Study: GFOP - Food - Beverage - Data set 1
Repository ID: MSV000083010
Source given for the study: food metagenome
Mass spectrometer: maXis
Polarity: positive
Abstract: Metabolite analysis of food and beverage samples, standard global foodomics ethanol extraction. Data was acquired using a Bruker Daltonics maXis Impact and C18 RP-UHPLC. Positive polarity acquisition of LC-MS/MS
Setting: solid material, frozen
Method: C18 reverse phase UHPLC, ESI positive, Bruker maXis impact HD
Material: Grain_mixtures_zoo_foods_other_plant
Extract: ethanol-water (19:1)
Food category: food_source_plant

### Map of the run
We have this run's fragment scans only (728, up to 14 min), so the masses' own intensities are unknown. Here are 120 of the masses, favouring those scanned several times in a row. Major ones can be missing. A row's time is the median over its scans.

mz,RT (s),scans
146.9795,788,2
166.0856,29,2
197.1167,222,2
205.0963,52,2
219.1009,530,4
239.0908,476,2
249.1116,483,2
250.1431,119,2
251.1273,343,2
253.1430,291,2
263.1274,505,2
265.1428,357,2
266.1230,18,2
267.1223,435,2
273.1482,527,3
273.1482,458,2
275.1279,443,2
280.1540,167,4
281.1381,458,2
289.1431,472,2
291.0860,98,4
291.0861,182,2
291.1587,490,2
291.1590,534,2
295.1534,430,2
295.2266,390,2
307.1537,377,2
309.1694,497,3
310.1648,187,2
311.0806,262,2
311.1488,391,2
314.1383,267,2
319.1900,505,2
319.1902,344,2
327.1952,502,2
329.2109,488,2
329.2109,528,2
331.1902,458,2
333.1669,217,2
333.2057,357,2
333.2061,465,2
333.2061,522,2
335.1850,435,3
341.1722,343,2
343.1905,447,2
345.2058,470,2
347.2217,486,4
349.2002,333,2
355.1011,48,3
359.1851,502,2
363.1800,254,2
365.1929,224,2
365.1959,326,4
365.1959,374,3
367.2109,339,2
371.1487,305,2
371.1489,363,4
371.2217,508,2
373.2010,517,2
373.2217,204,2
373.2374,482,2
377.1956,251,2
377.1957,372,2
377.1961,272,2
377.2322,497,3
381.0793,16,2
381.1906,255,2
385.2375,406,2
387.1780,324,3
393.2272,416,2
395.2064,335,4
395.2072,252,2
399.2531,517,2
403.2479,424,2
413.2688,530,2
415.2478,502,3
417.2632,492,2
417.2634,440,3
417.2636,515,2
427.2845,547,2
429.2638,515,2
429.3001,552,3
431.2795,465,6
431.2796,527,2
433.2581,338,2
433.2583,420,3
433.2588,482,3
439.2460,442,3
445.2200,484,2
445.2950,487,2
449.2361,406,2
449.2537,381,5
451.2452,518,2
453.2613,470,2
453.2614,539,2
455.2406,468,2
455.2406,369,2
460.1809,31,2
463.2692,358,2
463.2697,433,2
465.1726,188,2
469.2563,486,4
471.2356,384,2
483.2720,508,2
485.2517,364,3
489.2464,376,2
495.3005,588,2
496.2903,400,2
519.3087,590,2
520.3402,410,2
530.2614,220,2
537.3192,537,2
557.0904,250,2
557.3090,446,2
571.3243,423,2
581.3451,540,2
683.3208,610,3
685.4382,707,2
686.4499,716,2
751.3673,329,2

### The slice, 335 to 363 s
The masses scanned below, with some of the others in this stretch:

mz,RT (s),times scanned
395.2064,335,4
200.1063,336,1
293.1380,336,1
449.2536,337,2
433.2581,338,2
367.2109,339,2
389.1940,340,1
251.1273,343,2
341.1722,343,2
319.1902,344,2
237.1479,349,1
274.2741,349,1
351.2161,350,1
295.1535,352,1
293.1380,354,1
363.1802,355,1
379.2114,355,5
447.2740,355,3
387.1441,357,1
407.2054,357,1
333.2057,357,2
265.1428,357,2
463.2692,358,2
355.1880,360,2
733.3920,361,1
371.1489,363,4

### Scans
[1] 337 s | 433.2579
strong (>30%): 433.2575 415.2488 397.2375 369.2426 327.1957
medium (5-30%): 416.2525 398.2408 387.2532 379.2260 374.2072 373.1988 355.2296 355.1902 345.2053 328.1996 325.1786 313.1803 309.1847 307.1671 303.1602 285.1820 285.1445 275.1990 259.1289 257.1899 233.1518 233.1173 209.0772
C25H37O6+; most likely C25H36O6 as [M+H]+. No structure assigned. Confidence 0.88.
Fragment ions: 433.2575: precursor; 415.2488: C25H35O5+ (loss of H2O); 397.2375: C25H33O4+ (loss of 2 H2O); 387.2532: C24H35O4+ (loss of CH2O2); 379.2260: C25H31O3+ (loss of 3 H2O); 373.1988: C22H29O5+ (loss of C3H8O); 369.2426: C24H33O3+ (loss of CH2O2 + H2O); 355.1902: C22H27O4+; 345.2053: C21H29O4+ (loss of C4H8O2); 327.1957: C21H27O3+ (loss of C4H10O3); 313.1803: C20H25O3+ (loss of C5H12O3); 303.1602: C18H23O4+ (loss of C7H14O2); 285.1820: C19H25O2+ (loss of C6H12O4); 275.1990: C18H27O2+ (loss of C7H10O4); 257.1899: C18H25O+ (loss of C7H12O5); 233.1518: C15H21O2+; 233.1173: C14H17O3+

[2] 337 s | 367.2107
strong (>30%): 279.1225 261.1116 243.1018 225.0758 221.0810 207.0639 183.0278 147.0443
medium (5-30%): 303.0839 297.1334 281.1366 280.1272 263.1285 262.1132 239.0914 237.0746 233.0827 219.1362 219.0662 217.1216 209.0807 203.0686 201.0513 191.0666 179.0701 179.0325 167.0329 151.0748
C20H31O6+; most likely C20H30O6 as [M+H]+. No structure assigned. Confidence 0.76.
Fragment ions: 297.1334: C15H21O6+ (loss of C5H10); 281.1366: C15H21O5+ (loss of C5H10O); 279.1225: C15H19O5+ (loss of C5H12O); 263.1285: C15H19O4+ (loss of C5H12O2); 239.0914: C12H15O5+ (loss of C8H16O); 237.0746: C12H13O5+ (loss of C8H18O); 225.0758: C11H13O5+ (loss of C9H18O); 221.0810: C12H13O4+ (loss of C8H18O2); 219.1362: C14H19O2+ (loss of C6H12O4); 217.1216: C14H17O2+ (loss of C6H14O4); 209.0807: C11H13O4+ (loss of C9H18O2); 207.0639: C11H11O4+ (loss of C9H20O2); 183.0278: C8H7O5+ (loss of C12H24O); 179.0701: C10H11O3+ (loss of C10H20O3); 179.0325: C9H7O4+ (loss of C11H24O2); 167.0329: C8H7O4+; 151.0748: C9H11O2+; 147.0443: C9H7O2+

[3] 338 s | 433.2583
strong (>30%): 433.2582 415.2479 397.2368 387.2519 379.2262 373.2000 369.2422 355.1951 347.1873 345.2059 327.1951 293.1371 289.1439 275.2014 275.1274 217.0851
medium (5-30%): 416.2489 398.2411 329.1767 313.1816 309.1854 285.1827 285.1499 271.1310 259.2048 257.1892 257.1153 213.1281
C25H37O6+; most likely C25H36O6 as [M+H]+. No structure assigned. Confidence 0.88.
Fragment ions: 433.2582: precursor; 415.2479: C25H35O5+ (loss of H2O); 397.2368: C25H33O4+ (loss of 2 H2O); 387.2519: C24H35O4+ (loss of CH2O2); 379.2262: C25H31O3+ (loss of 3 H2O); 373.2000: C22H29O5+ (loss of C3H8O); 369.2422: C24H33O3+ (loss of CH2O2 + H2O); 345.2059: C21H29O4+ (loss of C4H8O2); 327.1951: C21H27O3+ (loss of C4H10O3); 293.1371: C16H21O5+ (loss of C9H16O); 289.1439: C17H21O4+ (loss of C8H16O2); 285.1827: C19H25O2+ (loss of C6H12O4); 275.2014: C18H27O2+ (loss of C7H10O4); 275.1274: C16H19O4+ (loss of C9H18O2); 271.1310: C17H19O3+ (loss of C8H18O3); 259.2048: C18H27O+ (loss of C7H10O5); 257.1892: C18H25O+ (loss of C7H12O5); 257.1153: C16H17O3+ (loss of C9H20O3); 217.0851: C13H13O3+; 213.1281: C15H17O+

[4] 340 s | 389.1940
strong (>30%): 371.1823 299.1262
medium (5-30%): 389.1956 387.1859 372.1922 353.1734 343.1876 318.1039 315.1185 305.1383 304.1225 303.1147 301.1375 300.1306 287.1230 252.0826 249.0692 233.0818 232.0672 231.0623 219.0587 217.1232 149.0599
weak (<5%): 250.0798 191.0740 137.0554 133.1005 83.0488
Comes out with scan 2, and the two masses fit one molecule, C20H30O6, as [M+H]+ there and [M+Na]+ here. That would make the ion C20H30NaO6+.
Fragment ions: 389.1956: precursor; 371.1823: C20H28NaO5+ (loss of H2O); 343.1876: C19H28NaO4+ (loss of CH2O2); 315.1185: C16H20NaO5+ (loss of C4H10O); 305.1383: C17H21O5+; 301.1375: C16H22NaO4+ (loss of C4H8O2); 287.1230: C15H20NaO4+ (loss of C5H10O2); 231.0623: C11H12NaO4+ (loss of C9H18O2); 149.0599: C9H9O2+; 137.0554: C6H10NaO2+; 133.1005: C10H13+; 83.0488: C5H7O+

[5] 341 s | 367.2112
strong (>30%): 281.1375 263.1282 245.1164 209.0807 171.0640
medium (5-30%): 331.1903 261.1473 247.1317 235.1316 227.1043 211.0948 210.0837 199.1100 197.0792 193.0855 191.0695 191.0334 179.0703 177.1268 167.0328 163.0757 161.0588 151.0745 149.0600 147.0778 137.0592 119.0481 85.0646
C20H31O6+; most likely C20H30O6 as [M+H]+. No structure assigned. Confidence 0.80.
Fragment ions: 331.1903: C20H27O4+ (loss of 2 H2O); 281.1375: C15H21O5+ (loss of C5H10O); 263.1282: C15H19O4+ (loss of C5H12O2); 261.1473: C16H21O3+ (loss of C4H10O3); 247.1317: C15H19O3+ (loss of C5H12O3); 235.1316: C14H19O3+ (loss of C6H12O3); 211.0948: C11H15O4+ (loss of C9H16O2); 209.0807: C11H13O4+ (loss of C9H18O2); 199.1100: C14H15O+; 197.0792: C10H13O4+ (loss of C10H18O2); 193.0855: C11H13O3+ (loss of C9H18O3); 191.0695: C11H11O3+ (loss of C9H20O3); 191.0334: C10H7O4+; 179.0703: C10H11O3+ (loss of C10H20O3); 177.1268: C12H17O+ (loss of C8H14O5); 171.0640: C8H11O4+ (loss of C12H20O2); 167.0328: C8H7O4+; 163.0757: C10H11O2+; 161.0588: C10H9O2+; 151.0745: C9H11O2+; 149.0600: C9H9O2+; 137.0592: C8H9O2+; 119.0481: C8H7O+; 85.0646: C5H9O+

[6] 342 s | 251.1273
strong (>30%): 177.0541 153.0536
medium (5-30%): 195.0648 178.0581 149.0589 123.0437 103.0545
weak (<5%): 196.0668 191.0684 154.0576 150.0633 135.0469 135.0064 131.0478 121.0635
C14H19O4+; most likely C14H18O4 as [M+H]+. No structure assigned. Confidence 0.97.
Fragment ions: 195.0648: C10H11O4+ (loss of C4H8); 177.0541: C10H9O3+ (loss of C4H10O); 153.0536: C8H9O3+ (loss of C6H10O); 149.0589: C9H9O2+ (loss of C5H10O2); 123.0437: C7H7O2+ (loss of C7H12O2); 103.0545: C8H7+ (loss of C6H12O4)

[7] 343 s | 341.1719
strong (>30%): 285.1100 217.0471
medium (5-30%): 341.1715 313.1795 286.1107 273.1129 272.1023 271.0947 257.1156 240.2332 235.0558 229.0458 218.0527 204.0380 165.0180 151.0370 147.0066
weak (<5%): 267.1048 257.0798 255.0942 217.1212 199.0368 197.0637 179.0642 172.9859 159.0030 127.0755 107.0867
C19H26NaO4+; most likely C19H26O4 as [M+Na]+. No structure assigned. Another ion of the same compound would help confirm this. Confidence 0.88.
Fragment ions: 341.1715: precursor; 285.1100: C15H18NaO4+ (loss of C4H8); 271.0947: C14H16NaO4+ (loss of C5H10); 229.0458: C11H10NaO4+ (loss of C8H16); 217.1212: C14H17O2+ (loss of C5H9NaO2); 199.0368: C10H8NaO3+ (loss of C9H18O); 165.0180: C8H5O4+ (loss of C11H21Na)

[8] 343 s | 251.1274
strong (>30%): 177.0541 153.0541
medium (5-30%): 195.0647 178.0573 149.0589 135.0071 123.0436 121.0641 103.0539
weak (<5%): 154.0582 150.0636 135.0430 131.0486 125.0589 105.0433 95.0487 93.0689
C14H19O4+; most likely C14H18O4 as [M+H]+. No structure assigned. Confidence 0.97.
Fragment ions: 195.0647: C10H11O4+ (loss of C4H8); 177.0541: C10H9O3+ (loss of C4H10O); 153.0541: C8H9O3+ (loss of C6H10O); 149.0589: C9H9O2+ (loss of C5H10O2); 123.0436: C7H7O2+ (loss of C7H12O2); 121.0641: C8H9O+ (loss of C6H10O3); 103.0539: C8H7+ (loss of C6H12O4)

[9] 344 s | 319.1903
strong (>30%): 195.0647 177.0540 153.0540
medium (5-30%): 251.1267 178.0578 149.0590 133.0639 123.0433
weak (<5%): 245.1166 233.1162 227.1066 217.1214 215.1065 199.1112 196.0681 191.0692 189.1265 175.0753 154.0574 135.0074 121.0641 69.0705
Comes out with scan 7, and together they fit one molecule, C19H26O4, as [M+Na]+ there and [M+H]+ here. That would make the ion C19H27O4+.
Fragment ions: 251.1267: C14H19O4+ (loss of C5H8); 245.1166: C15H17O3+ (loss of C4H10O); 215.1065: C14H15O2+ (loss of C5H12O2); 195.0647: C10H11O4+ (loss of C9H16); 177.0540: C10H9O3+ (loss of C9H18O); 175.0753: C11H11O2+ (loss of C8H16O2); 153.0540: C8H9O3+ (loss of C11H18O); 149.0590: C9H9O2+ (loss of C10H18O2); 133.0639: C9H9O+ (loss of C10H18O3); 123.0433: C7H7O2+ (loss of C12H20O2)

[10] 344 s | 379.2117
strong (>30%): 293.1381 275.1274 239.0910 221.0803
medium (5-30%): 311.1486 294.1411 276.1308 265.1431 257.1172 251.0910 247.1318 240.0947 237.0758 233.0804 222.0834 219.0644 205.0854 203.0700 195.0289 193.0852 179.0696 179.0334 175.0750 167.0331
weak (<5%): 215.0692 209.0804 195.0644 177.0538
C21H31O6+; most likely C21H30O6 as [M+H]+. No structure assigned. Confidence 0.95.
Fragment ions: 311.1486: C16H23O6+ (loss of C5H8); 293.1381: C16H21O5+ (loss of C5H10O); 275.1274: C16H19O4+ (loss of C5H12O2); 265.1431: C15H21O4+ (loss of C6H10O2); 251.0910: C13H15O5+ (loss of C8H16O); 247.1318: C15H19O3+ (loss of C6H12O3); 239.0910: C12H15O5+ (loss of C9H16O); 237.0758: C12H13O5+ (loss of C9H18O); 233.0804: C13H13O4+ (loss of C8H18O2); 221.0803: C12H13O4+ (loss of C9H18O2); 219.0644: C12H11O4+ (loss of C9H20O2); 209.0804: C11H13O4+ (loss of C10H18O2); 205.0854: C12H13O3+ (loss of C9H18O3); 203.0700: C12H11O3+ (loss of C9H20O3); 195.0644: C10H11O4+ (loss of C11H20O2); 195.0289: C9H7O5+ (loss of C12H24O); 193.0852: C11H13O3+ (loss of C10H18O3); 179.0696: C10H11O3+; 179.0334: C9H7O4+; 177.0538: C10H9O3+; 175.0750: C11H11O2+; 167.0331: C8H7O4+

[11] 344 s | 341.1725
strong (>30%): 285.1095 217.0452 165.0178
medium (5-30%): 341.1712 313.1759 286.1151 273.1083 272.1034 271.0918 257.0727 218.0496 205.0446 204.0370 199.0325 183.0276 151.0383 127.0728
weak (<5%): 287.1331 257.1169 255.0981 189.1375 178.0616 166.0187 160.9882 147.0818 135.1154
C19H26NaO4+; most likely C19H26O4 as [M+Na]+. No structure assigned. Another ion of the same compound would help confirm this. Confidence 0.88.
Fragment ions: 341.1712: precursor; 313.1759: C18H26NaO3+ (loss of CO); 285.1095: C15H18NaO4+ (loss of C4H8); 273.1083: C14H18NaO4+ (loss of C5H8); 271.0918: C14H16NaO4+ (loss of C5H10); 257.1169: C16H17O3+; 255.0981: C14H16NaO3+ (loss of C5H10O); 217.0452: C10H10NaO4+ (loss of C9H16); 205.0446: C9H10NaO4+ (loss of C10H16); 165.0178: C8H5O4+ (loss of C11H21Na); 151.0383: C8H7O3+ (loss of C11H19NaO); 127.0728: C5H12NaO2+

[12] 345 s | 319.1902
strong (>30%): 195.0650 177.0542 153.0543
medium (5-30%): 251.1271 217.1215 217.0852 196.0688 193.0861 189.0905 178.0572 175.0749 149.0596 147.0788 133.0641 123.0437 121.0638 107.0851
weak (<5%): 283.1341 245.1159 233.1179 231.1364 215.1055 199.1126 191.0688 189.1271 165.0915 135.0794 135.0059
Elutes with scan 7, and together they fit one molecule, C19H26O4, as [M+Na]+ there and [M+H]+ here. So this ion is probably C19H27O4+.
Fragment ions: 251.1271: C14H19O4+ (loss of C5H8); 233.1179: C14H17O3+ (loss of C5H10O); 231.1364: C15H19O2+ (loss of C4H8O2); 217.1215: C14H17O2+ (loss of C5H10O2); 217.0852: C13H13O3+ (loss of C6H14O); 195.0650: C10H11O4+ (loss of C9H16); 193.0861: C11H13O3+ (loss of C8H14O); 189.1271: C13H17O+ (loss of C6H10O3); 189.0905: C12H13O2+ (loss of C7H14O2); 177.0542: C10H9O3+ (loss of C9H18O); 175.0749: C11H11O2+ (loss of C8H16O2); 165.0915: C10H13O2+ (loss of C9H14O2); 153.0543: C8H9O3+ (loss of C11H18O); 149.0596: C9H9O2+ (loss of C10H18O2); 147.0788: C10H11O+ (loss of C9H16O3); 133.0641: C9H9O+ (loss of C10H18O3); 123.0437: C7H7O2+ (loss of C12H20O2); 121.0638: C8H9O+ (loss of C11H18O3); 107.0851: C8H11+

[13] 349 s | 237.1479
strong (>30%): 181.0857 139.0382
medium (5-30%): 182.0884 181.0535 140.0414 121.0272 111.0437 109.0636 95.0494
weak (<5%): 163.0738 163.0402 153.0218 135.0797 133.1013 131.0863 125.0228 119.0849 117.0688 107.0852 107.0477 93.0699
C14H21O3+; most likely C14H20O3 as [M+H]+. No structure assigned. Confidence 0.92.
Fragment ions: 181.0857: C10H13O3+ (loss of C4H8); 139.0382: C7H7O3+ (loss of C7H14); 121.0272: C7H5O2+ (loss of C7H16O); 111.0437: C6H7O2+ (loss of C8H14O); 109.0636: C7H9O+ (loss of C7H12O2); 95.0494: C6H7O+ (loss of C8H14O2)

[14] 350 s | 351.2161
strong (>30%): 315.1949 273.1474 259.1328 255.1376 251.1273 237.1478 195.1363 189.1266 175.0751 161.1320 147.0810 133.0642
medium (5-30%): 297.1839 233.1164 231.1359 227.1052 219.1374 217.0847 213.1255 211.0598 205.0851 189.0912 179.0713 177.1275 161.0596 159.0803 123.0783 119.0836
C20H31O5+; most likely C20H30O5 as [M+H]+. No structure assigned. Confidence 0.92.
Fragment ions: 315.1949: C20H27O3+ (loss of 2 H2O); 297.1839: C20H25O2+ (loss of 3 H2O); 273.1474: C17H21O3+; 255.1376: C17H19O2+; 251.1273: C14H19O4+ (loss of C6H12O); 237.1478: C14H21O3+ (loss of C6H10O2); 233.1164: C14H17O3+ (loss of C6H14O2); 231.1359: C15H19O2+ (loss of C5H12O3); 219.1374: C14H19O2+ (loss of C6H12O3); 211.0598: C10H11O5+ (loss of C10H20); 205.0851: C12H13O3+ (loss of C8H18O2); 195.1363: C12H19O2+ (loss of C8H12O3); 189.1266: C13H17O+ (loss of C7H14O4); 189.0912: C12H13O2+ (loss of C8H18O3); 177.1275: C12H17O+ (loss of C8H14O4); 175.0751: C11H11O2+ (loss of C9H20O3); 161.1320: C12H17+ (loss of C8H14O5); 161.0596: C10H9O2+ (loss of C10H22O3); 159.0803: C11H11O+ (loss of C9H20O4); 147.0810: C10H11O+; 133.0642: C9H9O+; 119.0836: C9H11+

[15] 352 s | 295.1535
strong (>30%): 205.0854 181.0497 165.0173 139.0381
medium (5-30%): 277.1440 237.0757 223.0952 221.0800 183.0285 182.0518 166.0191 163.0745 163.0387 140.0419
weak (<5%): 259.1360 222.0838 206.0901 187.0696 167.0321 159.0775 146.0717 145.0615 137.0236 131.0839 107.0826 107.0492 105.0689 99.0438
C16H23O5+; most likely C16H22O5 as [M+H]+. No structure assigned. Confidence 0.84.
Fragment ions: 277.1440: C16H21O4+ (loss of H2O); 237.0757: C12H13O5+ (loss of C4H10); 223.0952: C12H15O4+ (loss of C4H8O); 221.0800: C12H13O4+ (loss of C4H10O); 205.0854: C12H13O3+ (loss of C4H10O2); 183.0285: C8H7O5+ (loss of C8H16); 181.0497: C9H9O4+ (loss of C7H14O); 165.0173: C8H5O4+ (loss of C8H18O); 163.0745: C10H11O2+ (loss of C6H12O3); 163.0387: C9H7O3+ (loss of C7H16O2); 139.0381: C7H7O3+ (loss of C9H16O2); 99.0438: C5H7O2+ (loss of C11H16O3)

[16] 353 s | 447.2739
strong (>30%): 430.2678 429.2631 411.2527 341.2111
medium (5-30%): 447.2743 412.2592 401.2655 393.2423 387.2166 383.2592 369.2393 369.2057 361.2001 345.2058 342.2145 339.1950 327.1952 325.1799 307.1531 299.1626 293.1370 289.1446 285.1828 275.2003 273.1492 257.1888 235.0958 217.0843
Composition C26H39O6+; not identified further. Confidence 0.98.
Fragment ions: 447.2743: precursor; 429.2631: C26H37O5+ (loss of H2O); 411.2527: C26H35O4+ (loss of 2 H2O); 401.2655: C25H37O4+ (loss of CH2O2); 393.2423: C26H33O3+ (loss of 3 H2O); 387.2166: C23H31O5+ (loss of C3H8O); 383.2592: C25H35O3+ (loss of CH2O2 + H2O); 369.2393: C24H33O3+ (loss of C2H6O3); 369.2057: C23H29O4+; 361.2001: C21H29O5+ (loss of C5H10O); 345.2058: C21H29O4+ (loss of C5H10O2); 341.2111: C22H29O3+ (loss of C4H10O3); 327.1952: C21H27O3+ (loss of C5H12O3); 307.1531: C17H23O5+ (loss of C9H16O); 299.1626: C19H23O3+ (loss of C7H16O3); 293.1370: C16H21O5+ (loss of C10H18O); 289.1446: C17H21O4+ (loss of C9H18O2); 285.1828: C19H25O2+ (loss of C7H14O4); 275.2003: C18H27O2+ (loss of C8H12O4); 273.1492: C17H21O3+ (loss of C9H18O3); 257.1888: C18H25O+ (loss of C8H14O5); 235.0958: C13H15O4+; 217.0843: C13H13O3+

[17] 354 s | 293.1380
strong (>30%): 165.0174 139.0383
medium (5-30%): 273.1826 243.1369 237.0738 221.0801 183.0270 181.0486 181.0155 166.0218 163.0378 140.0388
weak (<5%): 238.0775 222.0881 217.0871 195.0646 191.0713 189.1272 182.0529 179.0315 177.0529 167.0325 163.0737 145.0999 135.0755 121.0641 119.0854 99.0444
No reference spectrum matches. Tentative formulas, best first: C16H21O5+, score 0.78. The first would be C16H20O5 as [M+H]+. Under C16H21O5+: assigned product ions: 237.0738 C12H13O5+, 221.0801 C12H13O4+, 195.0646 C10H11O4+, 183.0270 C8H7O5+, 181.0486 C9H9O4+, 177.0529 C10H9O3+, 165.0174 C8H5O4+, 163.0378 C9H7O3+, 139.0383 C7H7O3+, 99.0444 C5H7O2+.

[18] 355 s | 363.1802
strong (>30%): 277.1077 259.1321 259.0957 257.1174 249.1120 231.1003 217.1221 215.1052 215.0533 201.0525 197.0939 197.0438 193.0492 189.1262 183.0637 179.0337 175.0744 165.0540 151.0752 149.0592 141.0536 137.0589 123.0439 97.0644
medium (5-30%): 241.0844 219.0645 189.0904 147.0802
C20H27O6+; most likely C20H26O6 as [M+H]+. No structure assigned. Confidence 0.74.
Fragment ions: 277.1077: C15H17O5+ (loss of C5H10O); 259.1321: C16H19O3+ (loss of C4H8O3); 259.0957: C15H15O4+ (loss of C5H12O2); 257.1174: C16H17O3+ (loss of C4H10O3); 249.1120: C14H17O4+ (loss of C6H10O2); 231.1003: C14H15O3+ (loss of C6H12O3); 219.0645: C12H11O4+ (loss of C8H16O2); 217.1221: C14H17O2+ (loss of C6H10O4); 215.1052: C14H15O2+ (loss of C6H12O4); 215.0533: C9H11O6+ (loss of C11H16); 201.0525: C12H9O3+ (loss of C8H18O3); 197.0939: C14H13O+ (loss of C6H14O5); 197.0438: C9H9O5+ (loss of C11H18O); 193.0492: C10H9O4+ (loss of C10H18O2); 189.1262: C13H17O+ (loss of C7H10O5); 189.0904: C12H13O2+ (loss of C8H14O4); 183.0637: C9H11O4+ (loss of C11H16O2); 179.0337: C9H7O4+ (loss of C11H20O2); 175.0744: C11H11O2+ (loss of C9H16O4); 165.0540: C9H9O3+ (loss of C11H18O3); 151.0752: C9H11O2+; 149.0592: C9H9O2+; 147.0802: C10H11O+; 141.0536: C7H9O3+; 137.0589: C8H9O2+; 123.0439: C7H7O2+; 97.0644: C6H9O+

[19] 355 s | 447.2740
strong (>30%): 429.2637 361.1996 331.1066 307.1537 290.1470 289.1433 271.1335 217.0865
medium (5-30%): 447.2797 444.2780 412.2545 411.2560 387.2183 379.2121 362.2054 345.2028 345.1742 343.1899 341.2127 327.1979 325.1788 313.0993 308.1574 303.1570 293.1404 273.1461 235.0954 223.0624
C26H39O6+; most likely C26H38O6 as [M+H]+. No structure assigned. Confidence 0.85.
Fragment ions: 429.2637: C26H37O5+ (loss of H2O); 379.2121: C21H31O6+ (loss of C5H8); 361.1996: C21H29O5+ (loss of C5H10O); 345.2028: C21H29O4+ (loss of C5H10O2); 343.1899: C21H27O4+ (loss of C5H12O2); 307.1537: C17H23O5+ (loss of C9H16O); 303.1570: C18H23O4+ (loss of C8H16O2); 289.1433: C17H21O4+ (loss of C9H18O2); 273.1461: C17H21O3+ (loss of C9H18O3); 271.1335: C17H19O3+ (loss of C9H20O3); 235.0954: C13H15O4+; 217.0865: C13H13O3+

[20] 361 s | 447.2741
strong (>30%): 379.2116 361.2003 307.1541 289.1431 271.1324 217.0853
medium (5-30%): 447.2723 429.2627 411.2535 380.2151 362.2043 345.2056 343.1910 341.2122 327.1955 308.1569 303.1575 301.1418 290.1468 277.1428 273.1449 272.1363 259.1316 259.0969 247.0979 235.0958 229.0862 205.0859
C26H39O6+; most likely C26H38O6 as [M+H]+. No structure assigned. Confidence 0.88.
Fragment ions: 447.2723: precursor; 429.2627: C26H37O5+ (loss of H2O); 411.2535: C26H35O4+ (loss of 2 H2O); 379.2116: C21H31O6+ (loss of C5H8); 361.2003: C21H29O5+ (loss of C5H10O); 345.2056: C21H29O4+ (loss of C5H10O2); 343.1910: C21H27O4+ (loss of C5H12O2); 341.2122: C22H29O3+ (loss of C4H10O3); 327.1955: C21H27O3+ (loss of C5H12O3); 307.1541: C17H23O5+ (loss of C9H16O); 303.1575: C18H23O4+ (loss of C8H16O2); 301.1418: C18H21O4+ (loss of C8H18O2); 289.1431: C17H21O4+ (loss of C9H18O2); 277.1428: C16H21O4+ (loss of C10H18O2); 273.1449: C17H21O3+ (loss of C9H18O3); 271.1324: C17H19O3+ (loss of C9H20O3); 259.1316: C16H19O3+ (loss of C10H20O3); 259.0969: C15H15O4+ (loss of C11H24O2); 235.0958: C13H15O4+; 229.0862: C14H13O3+; 217.0853: C13H13O3+; 205.0859: C12H13O3+

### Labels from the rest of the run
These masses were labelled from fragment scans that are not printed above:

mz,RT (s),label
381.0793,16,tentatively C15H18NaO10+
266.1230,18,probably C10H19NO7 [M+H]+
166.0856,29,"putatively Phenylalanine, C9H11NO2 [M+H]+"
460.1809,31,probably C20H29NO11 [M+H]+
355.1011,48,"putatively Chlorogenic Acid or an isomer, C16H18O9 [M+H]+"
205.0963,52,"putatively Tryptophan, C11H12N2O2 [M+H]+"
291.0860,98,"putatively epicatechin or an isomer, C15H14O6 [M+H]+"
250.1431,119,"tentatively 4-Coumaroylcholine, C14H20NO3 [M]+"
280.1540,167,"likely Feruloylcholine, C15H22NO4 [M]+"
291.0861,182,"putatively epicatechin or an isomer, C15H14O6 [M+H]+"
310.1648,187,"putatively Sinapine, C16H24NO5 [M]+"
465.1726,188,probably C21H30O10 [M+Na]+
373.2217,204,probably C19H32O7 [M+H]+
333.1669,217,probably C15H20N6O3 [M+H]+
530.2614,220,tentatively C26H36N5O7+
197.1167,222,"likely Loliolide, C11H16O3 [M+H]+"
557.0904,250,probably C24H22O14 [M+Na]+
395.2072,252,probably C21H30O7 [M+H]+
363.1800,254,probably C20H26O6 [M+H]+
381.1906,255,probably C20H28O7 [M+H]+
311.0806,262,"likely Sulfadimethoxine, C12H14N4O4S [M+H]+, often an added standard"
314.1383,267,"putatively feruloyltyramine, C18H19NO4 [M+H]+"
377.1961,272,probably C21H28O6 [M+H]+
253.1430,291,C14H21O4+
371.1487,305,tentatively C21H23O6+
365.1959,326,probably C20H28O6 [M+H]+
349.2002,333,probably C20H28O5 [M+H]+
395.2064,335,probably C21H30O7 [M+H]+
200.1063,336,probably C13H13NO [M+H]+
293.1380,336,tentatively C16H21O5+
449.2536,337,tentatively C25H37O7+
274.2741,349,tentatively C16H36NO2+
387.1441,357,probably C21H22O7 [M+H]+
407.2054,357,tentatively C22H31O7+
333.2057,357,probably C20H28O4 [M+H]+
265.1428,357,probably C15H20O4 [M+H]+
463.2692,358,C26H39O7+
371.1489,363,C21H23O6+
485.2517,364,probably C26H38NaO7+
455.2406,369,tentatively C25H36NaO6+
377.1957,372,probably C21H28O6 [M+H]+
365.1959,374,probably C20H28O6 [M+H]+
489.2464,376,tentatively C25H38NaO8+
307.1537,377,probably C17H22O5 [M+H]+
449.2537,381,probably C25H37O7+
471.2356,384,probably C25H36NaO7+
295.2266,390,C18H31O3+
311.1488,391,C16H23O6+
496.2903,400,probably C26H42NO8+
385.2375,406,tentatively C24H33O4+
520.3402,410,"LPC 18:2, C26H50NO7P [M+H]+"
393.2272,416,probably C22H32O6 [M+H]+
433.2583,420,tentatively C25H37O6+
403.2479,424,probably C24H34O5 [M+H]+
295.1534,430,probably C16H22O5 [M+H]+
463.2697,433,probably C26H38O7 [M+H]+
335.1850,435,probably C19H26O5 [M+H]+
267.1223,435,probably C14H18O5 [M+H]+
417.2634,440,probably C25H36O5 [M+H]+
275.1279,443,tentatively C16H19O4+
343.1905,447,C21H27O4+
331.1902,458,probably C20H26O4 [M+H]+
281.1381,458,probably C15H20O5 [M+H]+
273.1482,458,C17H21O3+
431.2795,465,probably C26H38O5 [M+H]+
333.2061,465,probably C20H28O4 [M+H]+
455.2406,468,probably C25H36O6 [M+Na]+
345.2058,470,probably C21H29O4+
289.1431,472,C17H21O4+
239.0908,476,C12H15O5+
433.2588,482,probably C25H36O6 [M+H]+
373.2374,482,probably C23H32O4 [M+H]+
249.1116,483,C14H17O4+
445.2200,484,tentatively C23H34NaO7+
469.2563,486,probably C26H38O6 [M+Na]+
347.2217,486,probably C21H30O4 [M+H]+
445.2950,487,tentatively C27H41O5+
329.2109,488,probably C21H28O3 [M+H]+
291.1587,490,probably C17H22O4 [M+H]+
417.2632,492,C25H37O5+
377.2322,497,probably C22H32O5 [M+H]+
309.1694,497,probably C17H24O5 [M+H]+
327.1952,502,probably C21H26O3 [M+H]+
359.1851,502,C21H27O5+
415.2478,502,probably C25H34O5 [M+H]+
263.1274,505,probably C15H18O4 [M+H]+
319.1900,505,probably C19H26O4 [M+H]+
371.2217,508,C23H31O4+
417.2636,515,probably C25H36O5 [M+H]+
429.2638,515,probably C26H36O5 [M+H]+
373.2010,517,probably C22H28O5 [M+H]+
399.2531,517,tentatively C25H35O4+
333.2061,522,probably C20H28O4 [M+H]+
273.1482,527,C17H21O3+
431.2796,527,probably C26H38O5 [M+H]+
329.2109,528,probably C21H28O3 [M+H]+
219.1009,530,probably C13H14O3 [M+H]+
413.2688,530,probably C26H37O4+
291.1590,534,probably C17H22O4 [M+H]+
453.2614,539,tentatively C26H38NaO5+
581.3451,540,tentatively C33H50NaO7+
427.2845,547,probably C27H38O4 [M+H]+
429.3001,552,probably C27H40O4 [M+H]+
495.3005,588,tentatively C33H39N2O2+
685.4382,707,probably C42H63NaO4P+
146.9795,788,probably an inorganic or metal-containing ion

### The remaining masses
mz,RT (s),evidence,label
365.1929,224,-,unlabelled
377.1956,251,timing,probably [M+H-H2O]+ of the molecule that gives 395.2072 (C21H30O7)
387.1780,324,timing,probably [M+Na]+ of the molecule that gives 365.1959 (C20H28O6)
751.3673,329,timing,probably [2M+Na]+ of the molecule that gives 365.1959 (C20H28O6)
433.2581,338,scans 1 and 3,probably C25H36O6 [M+H]+
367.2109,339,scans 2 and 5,probably C20H30O6 [M+H]+
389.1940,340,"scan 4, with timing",probably [M+Na]+ of the molecule that gives 367.2109 (C20H30O6)
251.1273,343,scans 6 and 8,probably C14H18O4 [M+H]+
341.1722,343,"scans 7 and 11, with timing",probably [M+Na]+ of the molecule that gives 319.1902 (C19H26O4)
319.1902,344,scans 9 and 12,probably C19H26O4 [M+H]+
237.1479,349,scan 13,probably C14H20O3 [M+H]+
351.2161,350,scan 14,probably C20H30O5 [M+H]+
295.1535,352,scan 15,probably C16H22O5 [M+H]+
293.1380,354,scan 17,unlabelled
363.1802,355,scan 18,probably C20H26O6 [M+H]+
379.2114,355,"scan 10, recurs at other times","probably C21H30O6 [M+H]+ (perhaps background, or a peak's tail)"
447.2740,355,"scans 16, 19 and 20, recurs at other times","probably C26H38O6 [M+H]+ (perhaps background, or a peak's tail)"
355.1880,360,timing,probably [M+Na]+ of the molecule that gives 333.2057 (C20H28O4)
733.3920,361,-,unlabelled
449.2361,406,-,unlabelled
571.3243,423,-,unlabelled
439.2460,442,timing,probably [M+Na]+ of the molecule that gives 417.2634 (C25H36O5)
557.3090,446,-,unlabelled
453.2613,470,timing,probably [M+Na]+ of the molecule that gives 431.2795 (C26H38O5)
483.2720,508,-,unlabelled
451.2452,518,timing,probably [M+Na]+ of the molecule that gives 429.2638 (C26H36O5)
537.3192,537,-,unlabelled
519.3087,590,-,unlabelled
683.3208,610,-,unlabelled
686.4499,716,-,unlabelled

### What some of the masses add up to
- At 252 s, 2 masses probably come from one molecule, C21H30O7: 395.2072 [M+H]+ and 377.1956 [M+H-H2O]+.
- At 326 s, 3 masses probably come from one molecule, C20H28O6: 365.1959 [M+H]+, 387.1780 [M+Na]+ and 751.3673 [2M+Na]+.
- At 339 s, 2 masses probably come from one molecule, C20H30O6: 367.2109 [M+H]+ and 389.1940 [M+Na]+.
- At 344 s, 2 masses probably come from one molecule, C19H26O4: 319.1902 [M+H]+ and 341.1722 [M+Na]+.
- At 357 s, 2 masses probably come from one molecule, C20H28O4: 333.2057 [M+H]+ and 355.1880 [M+Na]+.
- At 440 s, 2 masses probably come from one molecule, C25H36O5: 417.2634 [M+H]+ and 439.2460 [M+Na]+.
- At 465 s, 2 masses probably come from one molecule, C26H38O5: 431.2795 [M+H]+ and 453.2613 [M+Na]+.
- At 515 s, 2 masses probably come from one molecule, C26H36O5: 429.2638 [M+H]+ and 451.2452 [M+Na]+.